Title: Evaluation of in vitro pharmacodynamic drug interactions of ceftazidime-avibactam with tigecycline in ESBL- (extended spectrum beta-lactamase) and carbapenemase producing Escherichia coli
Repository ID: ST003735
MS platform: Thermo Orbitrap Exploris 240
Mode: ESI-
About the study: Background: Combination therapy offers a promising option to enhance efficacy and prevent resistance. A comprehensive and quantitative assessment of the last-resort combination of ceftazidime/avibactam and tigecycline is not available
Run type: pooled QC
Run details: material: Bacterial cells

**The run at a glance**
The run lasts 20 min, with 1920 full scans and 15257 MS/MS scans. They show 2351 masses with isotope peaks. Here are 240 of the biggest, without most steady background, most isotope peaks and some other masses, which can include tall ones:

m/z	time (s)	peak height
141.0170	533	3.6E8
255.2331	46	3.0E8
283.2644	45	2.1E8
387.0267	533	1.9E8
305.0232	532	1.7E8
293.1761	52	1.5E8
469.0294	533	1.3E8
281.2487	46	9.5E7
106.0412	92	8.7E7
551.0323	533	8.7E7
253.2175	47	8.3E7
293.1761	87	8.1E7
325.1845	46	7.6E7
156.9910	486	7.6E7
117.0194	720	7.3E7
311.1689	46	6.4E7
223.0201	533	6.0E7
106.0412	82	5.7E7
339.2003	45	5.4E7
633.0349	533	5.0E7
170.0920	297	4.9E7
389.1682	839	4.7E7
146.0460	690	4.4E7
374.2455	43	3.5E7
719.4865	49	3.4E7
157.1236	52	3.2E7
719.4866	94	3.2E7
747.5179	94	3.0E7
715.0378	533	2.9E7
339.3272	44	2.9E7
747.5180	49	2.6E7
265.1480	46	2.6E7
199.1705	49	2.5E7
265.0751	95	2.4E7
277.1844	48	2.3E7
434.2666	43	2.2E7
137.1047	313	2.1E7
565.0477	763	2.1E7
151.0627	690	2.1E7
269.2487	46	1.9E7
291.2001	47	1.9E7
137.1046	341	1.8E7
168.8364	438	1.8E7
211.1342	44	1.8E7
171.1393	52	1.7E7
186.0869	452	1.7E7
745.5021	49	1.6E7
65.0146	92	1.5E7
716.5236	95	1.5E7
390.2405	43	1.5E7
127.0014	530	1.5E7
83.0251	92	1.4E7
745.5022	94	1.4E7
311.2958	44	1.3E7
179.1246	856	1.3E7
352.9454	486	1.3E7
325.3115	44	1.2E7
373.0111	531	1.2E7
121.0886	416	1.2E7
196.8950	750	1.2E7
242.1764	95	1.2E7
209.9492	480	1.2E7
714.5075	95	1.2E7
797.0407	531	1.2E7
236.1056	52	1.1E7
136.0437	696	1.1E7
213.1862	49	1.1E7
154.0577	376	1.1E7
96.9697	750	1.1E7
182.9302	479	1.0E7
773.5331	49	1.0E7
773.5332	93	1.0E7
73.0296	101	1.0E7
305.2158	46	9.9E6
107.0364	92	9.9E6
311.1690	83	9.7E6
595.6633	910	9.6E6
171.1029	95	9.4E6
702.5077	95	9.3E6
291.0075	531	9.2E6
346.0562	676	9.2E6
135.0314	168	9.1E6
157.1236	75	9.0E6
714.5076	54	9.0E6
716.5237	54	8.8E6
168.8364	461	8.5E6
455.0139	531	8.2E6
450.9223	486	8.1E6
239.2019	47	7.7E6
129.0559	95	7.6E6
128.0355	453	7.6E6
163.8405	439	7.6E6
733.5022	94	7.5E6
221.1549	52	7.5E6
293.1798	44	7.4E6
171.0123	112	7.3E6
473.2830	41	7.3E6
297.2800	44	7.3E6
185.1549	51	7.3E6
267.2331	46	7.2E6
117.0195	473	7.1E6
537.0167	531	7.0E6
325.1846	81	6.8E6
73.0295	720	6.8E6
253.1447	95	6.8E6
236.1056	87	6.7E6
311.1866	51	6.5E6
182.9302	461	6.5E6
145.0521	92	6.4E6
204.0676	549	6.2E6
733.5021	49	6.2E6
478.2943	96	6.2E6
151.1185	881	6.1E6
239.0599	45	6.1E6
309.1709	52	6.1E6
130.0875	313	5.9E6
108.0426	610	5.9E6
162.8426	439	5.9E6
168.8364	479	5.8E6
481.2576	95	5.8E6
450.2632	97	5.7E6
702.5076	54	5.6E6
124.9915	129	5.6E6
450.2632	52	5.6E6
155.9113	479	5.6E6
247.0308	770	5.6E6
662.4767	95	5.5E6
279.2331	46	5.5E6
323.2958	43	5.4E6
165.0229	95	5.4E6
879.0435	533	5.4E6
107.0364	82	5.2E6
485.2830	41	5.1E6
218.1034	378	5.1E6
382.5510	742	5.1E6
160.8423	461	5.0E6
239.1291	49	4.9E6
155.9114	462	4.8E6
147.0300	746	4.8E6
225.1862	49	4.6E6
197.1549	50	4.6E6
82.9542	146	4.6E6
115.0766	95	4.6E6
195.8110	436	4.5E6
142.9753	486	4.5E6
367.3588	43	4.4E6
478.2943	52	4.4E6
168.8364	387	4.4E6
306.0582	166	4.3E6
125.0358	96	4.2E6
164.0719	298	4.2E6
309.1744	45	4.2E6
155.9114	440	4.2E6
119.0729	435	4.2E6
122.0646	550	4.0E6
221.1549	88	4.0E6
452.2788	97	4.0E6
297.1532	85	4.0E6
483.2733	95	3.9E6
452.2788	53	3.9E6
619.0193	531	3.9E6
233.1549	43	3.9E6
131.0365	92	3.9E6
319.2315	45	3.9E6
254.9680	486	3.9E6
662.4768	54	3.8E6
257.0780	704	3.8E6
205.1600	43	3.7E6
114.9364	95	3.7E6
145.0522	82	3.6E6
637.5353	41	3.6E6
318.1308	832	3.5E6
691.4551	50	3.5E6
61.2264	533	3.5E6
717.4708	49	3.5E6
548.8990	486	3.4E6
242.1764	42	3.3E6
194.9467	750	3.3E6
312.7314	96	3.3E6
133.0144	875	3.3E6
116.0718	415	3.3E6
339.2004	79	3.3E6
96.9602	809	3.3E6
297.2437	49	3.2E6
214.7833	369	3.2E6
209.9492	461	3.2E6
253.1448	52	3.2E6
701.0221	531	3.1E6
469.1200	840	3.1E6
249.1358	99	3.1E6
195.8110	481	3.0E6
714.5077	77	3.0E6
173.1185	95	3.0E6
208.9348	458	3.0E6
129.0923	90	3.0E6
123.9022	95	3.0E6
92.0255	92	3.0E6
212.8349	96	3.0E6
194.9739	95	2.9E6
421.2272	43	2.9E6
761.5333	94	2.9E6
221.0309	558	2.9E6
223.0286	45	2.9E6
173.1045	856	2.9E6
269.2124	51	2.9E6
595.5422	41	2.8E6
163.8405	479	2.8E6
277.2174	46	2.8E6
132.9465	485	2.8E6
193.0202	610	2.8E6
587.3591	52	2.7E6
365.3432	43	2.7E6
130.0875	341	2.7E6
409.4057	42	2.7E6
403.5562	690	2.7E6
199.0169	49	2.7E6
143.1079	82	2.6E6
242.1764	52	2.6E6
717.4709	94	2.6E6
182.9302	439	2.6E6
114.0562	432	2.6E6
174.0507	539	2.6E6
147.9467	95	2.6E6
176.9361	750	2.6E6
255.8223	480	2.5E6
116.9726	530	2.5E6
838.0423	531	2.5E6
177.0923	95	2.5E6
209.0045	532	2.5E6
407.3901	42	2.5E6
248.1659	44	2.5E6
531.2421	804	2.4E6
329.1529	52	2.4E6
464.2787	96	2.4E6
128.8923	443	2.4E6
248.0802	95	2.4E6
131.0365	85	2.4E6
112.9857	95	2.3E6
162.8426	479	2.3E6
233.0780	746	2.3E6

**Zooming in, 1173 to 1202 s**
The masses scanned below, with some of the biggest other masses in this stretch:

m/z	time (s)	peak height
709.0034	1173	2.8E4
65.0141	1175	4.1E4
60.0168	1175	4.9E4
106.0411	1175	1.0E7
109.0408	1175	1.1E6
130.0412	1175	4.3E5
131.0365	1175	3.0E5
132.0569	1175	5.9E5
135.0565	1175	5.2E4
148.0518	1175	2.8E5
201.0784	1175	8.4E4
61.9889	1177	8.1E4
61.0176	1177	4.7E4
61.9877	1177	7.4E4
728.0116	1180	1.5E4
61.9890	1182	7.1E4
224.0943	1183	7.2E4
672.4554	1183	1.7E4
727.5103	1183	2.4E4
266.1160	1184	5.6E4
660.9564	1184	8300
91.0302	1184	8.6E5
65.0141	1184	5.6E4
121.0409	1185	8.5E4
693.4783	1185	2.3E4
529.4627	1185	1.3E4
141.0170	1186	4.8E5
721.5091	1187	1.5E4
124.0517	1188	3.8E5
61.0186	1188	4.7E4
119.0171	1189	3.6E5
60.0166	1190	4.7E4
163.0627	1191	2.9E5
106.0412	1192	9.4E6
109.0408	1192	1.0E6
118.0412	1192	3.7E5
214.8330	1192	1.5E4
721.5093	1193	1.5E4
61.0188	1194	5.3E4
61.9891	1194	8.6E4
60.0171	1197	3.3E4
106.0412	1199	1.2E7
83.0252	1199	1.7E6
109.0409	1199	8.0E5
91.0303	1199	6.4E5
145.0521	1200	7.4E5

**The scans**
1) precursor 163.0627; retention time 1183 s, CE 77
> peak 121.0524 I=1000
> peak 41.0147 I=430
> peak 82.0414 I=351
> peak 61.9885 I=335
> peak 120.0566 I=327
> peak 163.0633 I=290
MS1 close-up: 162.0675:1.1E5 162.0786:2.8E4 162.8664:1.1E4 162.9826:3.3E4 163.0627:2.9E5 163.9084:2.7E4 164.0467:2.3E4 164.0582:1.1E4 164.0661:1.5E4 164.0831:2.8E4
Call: Ion formula probably C7H7N4O-.

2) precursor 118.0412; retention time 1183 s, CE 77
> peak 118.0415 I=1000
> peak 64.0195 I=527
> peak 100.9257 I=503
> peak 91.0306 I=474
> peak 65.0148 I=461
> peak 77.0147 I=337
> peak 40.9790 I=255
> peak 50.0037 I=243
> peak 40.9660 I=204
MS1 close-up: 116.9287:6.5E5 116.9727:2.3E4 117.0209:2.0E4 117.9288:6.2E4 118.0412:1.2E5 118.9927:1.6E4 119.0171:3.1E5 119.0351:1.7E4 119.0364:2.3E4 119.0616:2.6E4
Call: Ion C6H4N3-, likely [M-H]- of C6H5N3; structure open.
Structure candidates for C6H5N3 [M-H]-, most likely first: 5H-pyrrolo[2,3-b]pyrazine, c1cnc2[nH]ccc2n1 (0.07) | propane-1,1,3-tricarbonitrile, N#CCCC(C#N)C#N (0.05) | Pyrazolopyrimidine, c1cnc2ccnn2c1 (0.03) | other (0.85)

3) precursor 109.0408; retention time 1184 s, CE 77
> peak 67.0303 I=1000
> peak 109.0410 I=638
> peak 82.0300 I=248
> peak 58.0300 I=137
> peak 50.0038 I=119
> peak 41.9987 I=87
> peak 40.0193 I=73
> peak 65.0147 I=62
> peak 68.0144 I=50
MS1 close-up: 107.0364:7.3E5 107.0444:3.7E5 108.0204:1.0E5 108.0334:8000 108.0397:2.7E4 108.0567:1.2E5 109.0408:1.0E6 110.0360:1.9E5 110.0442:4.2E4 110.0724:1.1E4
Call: Ion C5H5N2O-, likely [M-H]- of C5H6N2O; structure open.
Structure candidates for C5H6N2O [M-H]-, most likely first: N-[(Z)-2-cyanoethenyl]acetamide, CC(=O)NC=CC#N (0.30) | N-(1-cyanoethenyl)acetamide, C=C(C#N)NC(C)=O (0.08) | other (0.62)

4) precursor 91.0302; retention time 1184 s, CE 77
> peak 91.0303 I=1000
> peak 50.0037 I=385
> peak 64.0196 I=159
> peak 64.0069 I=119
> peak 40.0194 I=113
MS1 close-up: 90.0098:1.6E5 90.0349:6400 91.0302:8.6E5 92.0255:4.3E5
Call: The ion is C5H3N2-.

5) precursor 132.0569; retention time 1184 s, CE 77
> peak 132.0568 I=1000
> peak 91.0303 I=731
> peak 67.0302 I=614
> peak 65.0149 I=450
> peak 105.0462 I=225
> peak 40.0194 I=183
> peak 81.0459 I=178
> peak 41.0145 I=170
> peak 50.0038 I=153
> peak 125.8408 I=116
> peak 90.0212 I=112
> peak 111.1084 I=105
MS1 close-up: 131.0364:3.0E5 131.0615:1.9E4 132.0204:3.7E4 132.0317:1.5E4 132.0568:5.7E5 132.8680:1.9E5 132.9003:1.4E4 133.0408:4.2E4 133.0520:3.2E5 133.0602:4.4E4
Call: The ion is C7H6N3-.

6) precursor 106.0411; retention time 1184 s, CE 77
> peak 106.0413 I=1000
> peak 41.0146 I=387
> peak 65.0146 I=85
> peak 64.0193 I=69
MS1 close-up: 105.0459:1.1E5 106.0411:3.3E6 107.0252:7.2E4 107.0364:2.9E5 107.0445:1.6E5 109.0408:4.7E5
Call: Ion C5H4N3-, likely [M-H]- of C5H5N3; structure open.

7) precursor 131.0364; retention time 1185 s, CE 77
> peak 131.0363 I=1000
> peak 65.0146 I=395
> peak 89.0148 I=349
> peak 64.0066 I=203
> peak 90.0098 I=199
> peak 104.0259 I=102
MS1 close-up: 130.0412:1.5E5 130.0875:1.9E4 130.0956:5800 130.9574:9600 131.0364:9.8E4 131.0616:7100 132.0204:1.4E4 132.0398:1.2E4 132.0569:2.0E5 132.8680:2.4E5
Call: The ion is C6H3N4-. Likely class: Organonitrogen compounds.

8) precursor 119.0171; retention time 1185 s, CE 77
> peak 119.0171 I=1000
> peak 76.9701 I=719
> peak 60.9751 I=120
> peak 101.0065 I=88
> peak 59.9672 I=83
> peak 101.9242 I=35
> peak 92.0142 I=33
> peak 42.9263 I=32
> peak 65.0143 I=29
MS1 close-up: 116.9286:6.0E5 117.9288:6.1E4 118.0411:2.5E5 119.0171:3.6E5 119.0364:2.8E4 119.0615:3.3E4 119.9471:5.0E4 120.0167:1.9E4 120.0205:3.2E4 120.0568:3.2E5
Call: Ion formula probably C4H7O2S-. Likely class: Sulfonyls.

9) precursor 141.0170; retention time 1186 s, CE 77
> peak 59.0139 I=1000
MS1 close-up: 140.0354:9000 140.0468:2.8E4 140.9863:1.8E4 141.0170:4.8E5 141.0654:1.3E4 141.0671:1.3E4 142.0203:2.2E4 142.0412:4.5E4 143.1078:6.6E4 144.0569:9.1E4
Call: The ion is C4H6NaO4-. This ion alone may not settle the call.

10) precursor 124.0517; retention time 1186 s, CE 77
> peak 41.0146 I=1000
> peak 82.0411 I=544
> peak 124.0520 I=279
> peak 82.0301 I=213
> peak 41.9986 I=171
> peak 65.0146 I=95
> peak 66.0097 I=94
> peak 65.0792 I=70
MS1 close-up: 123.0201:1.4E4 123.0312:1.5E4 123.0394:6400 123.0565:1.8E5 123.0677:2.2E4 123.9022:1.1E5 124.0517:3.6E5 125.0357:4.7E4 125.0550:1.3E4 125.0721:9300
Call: The ion is C5H6N3O-.

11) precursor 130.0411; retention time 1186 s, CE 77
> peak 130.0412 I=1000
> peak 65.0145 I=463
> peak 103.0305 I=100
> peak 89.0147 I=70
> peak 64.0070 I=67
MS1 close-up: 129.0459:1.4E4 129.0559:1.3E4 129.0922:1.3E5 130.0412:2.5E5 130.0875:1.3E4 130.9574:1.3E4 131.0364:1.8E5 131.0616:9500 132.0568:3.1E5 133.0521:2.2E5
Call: Ion C7H4N3-, likely [M-H]- of C7H5N3; structure open.
Structure candidates for C7H5N3 [M-H]-, most likely first: (4-iminocyclohexa-2,5-dien-1-ylidene)cyanamide, N#CN=C1C=CC(=N)C=C1 (0.09) | 2-methylprop-1-ene-1,1,3-tricarbonitrile, CC(CC#N)=C(C#N)C#N (0.09) | Cc1[nH]c(C#N)cc1C#N (in silico) (0.04) | other (0.78)

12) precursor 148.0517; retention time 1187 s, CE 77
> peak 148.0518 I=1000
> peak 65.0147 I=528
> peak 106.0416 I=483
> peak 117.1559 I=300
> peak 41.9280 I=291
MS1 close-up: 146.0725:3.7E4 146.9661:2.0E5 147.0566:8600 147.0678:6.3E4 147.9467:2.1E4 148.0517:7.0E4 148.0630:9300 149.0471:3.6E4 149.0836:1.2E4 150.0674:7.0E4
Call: Ion C7H6N3O-, likely [M-H]- of C7H7N3O; structure open.
Structure candidates for C7H7N3O [M-H]-, most likely first: 1-(5H-imidazo[1,2-b]pyrazol-6-yl)ethanone, CC(=O)c1cc2nccn2[nH]1 (0.13) | 7-methyl-8H-imidazo[1,2-a]pyrimidin-5-one, Cc1cc(=O)n2ccnc2[nH]1 (0.05) | 1-imidazo[1,2-b]pyrazol-5-ylethanone, CC(=O)n1ccc2nccn21 (0.05) | other (0.77)

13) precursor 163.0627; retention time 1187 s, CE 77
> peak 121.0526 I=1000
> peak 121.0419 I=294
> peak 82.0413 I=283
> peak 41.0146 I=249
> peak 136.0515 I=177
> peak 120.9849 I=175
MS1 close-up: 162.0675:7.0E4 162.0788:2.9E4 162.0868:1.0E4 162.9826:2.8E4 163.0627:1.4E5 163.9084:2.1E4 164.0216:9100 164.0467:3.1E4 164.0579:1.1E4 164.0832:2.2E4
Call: The ion is C7H7N4O-.

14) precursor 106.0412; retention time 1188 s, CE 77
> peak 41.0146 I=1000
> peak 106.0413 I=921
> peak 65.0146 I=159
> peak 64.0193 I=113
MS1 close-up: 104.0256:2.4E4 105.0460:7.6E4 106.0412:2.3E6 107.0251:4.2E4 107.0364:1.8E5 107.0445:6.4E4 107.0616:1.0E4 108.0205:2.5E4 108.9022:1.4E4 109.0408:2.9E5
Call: The ion is C5H4N3-.

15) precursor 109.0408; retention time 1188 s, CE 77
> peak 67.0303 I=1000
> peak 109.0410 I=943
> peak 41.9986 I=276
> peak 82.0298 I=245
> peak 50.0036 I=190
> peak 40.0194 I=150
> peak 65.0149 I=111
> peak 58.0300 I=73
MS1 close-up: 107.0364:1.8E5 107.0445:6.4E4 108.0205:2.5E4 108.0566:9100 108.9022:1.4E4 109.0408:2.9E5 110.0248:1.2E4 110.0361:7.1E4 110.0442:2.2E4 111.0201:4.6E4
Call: Ion C5H5N2O-, likely [M-H]- of C5H6N2O; structure open.
Structure candidates for C5H6N2O [M-H]-, most likely first: N-[(Z)-2-cyanoethenyl]acetamide, CC(=O)NC=CC#N (0.30) | N-(1-cyanoethenyl)acetamide, C=C(C#N)NC(C)=O (0.08) | other (0.62)

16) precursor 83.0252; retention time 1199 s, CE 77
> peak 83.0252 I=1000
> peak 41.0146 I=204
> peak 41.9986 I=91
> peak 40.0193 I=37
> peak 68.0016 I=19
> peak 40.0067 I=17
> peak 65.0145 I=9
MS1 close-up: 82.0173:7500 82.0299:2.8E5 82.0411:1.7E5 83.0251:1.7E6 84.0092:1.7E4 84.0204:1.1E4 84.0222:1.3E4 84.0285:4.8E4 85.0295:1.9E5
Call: Ion C3H3N2O-, likely [M-H]- of C3H4N2O; structure open.
Structure candidates for C3H4N2O [M-H]-, most likely first: N-cyanoacetamide, CC(=O)NC#N (0.31) | other (0.69)

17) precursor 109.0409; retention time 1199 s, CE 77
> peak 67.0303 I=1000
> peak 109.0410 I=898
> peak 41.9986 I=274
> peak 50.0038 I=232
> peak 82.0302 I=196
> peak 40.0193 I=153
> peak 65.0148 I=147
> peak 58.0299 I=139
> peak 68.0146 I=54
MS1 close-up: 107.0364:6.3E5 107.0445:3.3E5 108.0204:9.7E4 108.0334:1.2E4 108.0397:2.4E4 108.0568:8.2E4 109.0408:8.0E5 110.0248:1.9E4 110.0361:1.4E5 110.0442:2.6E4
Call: Ion C5H5N2O-, likely [M-H]- of C5H6N2O; structure open.
Structure candidates for C5H6N2O [M-H]-, most likely first: N-[(Z)-2-cyanoethenyl]acetamide, CC(=O)NC=CC#N (0.30) | N-(1-cyanoethenyl)acetamide, C=C(C#N)NC(C)=O (0.08) | other (0.62)

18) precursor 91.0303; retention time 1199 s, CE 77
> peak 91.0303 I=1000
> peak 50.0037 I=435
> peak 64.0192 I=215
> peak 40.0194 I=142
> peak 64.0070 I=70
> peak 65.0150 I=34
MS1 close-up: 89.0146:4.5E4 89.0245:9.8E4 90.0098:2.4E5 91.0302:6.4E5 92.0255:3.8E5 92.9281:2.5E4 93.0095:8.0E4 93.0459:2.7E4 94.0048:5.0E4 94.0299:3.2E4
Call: The ion is C5H3N2-.

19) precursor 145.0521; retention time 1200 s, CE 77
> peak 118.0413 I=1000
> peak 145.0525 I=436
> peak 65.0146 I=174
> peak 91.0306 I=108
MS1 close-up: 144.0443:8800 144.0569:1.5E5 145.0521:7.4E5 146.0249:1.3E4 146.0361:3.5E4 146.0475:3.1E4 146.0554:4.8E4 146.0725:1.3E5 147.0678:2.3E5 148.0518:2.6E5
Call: Ion C7H5N4-, likely [M-H]- of C7H6N4; structure open.

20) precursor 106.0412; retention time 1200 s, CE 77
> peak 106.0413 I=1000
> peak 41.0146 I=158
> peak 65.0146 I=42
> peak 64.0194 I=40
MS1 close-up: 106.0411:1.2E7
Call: The ion is C5H4N3-.

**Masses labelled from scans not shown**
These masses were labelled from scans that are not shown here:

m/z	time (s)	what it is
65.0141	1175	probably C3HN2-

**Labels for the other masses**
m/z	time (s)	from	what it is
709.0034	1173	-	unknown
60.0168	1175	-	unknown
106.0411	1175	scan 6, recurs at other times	probably C5H5N3 [M-H]- (perhaps background, or a peak's tail)
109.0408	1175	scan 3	probably C5H6N2O [M-H]-
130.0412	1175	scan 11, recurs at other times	probably C7H5N3 [M-H]- (perhaps background, or a peak's tail)
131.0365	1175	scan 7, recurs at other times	C6H3N4- (perhaps background, or a peak's tail)
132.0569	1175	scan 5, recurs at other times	C7H6N3- (perhaps background, or a peak's tail)
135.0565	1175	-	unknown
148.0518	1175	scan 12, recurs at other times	probably C7H7N3O [M-H]- (perhaps background, or a peak's tail)
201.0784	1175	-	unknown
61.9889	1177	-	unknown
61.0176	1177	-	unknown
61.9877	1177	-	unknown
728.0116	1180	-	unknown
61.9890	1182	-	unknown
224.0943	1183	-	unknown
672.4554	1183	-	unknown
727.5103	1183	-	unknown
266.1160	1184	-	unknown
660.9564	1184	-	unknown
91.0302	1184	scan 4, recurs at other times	C5H3N2- (perhaps background, or a peak's tail)
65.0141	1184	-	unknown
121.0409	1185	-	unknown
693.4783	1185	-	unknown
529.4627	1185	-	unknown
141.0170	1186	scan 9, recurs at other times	probably C4H6NaO4- (perhaps background, or a peak's tail)
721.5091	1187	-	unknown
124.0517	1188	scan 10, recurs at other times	C5H6N3O- (perhaps background, or a peak's tail)
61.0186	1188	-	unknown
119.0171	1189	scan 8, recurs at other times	tentatively C4H7O2S- (perhaps background, or a peak's tail)
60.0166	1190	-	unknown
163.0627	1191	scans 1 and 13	tentatively C7H7N4O-
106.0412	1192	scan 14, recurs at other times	C5H4N3- (perhaps background, or a peak's tail)
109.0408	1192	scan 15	probably C5H6N2O [M-H]-
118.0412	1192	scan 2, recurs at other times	probably C6H5N3 [M-H]- (perhaps background, or a peak's tail)
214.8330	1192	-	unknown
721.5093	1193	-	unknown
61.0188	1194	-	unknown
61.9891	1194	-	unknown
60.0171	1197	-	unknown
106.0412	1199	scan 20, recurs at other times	C5H4N3- (perhaps background, or a peak's tail)
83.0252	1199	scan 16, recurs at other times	probably C3H4N2O [M-H]- (perhaps background, or a peak's tail)
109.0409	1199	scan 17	probably C5H6N2O [M-H]-
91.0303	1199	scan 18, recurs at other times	C5H3N2- (perhaps background, or a peak's tail)
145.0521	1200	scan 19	probably C7H6N4 [M-H]-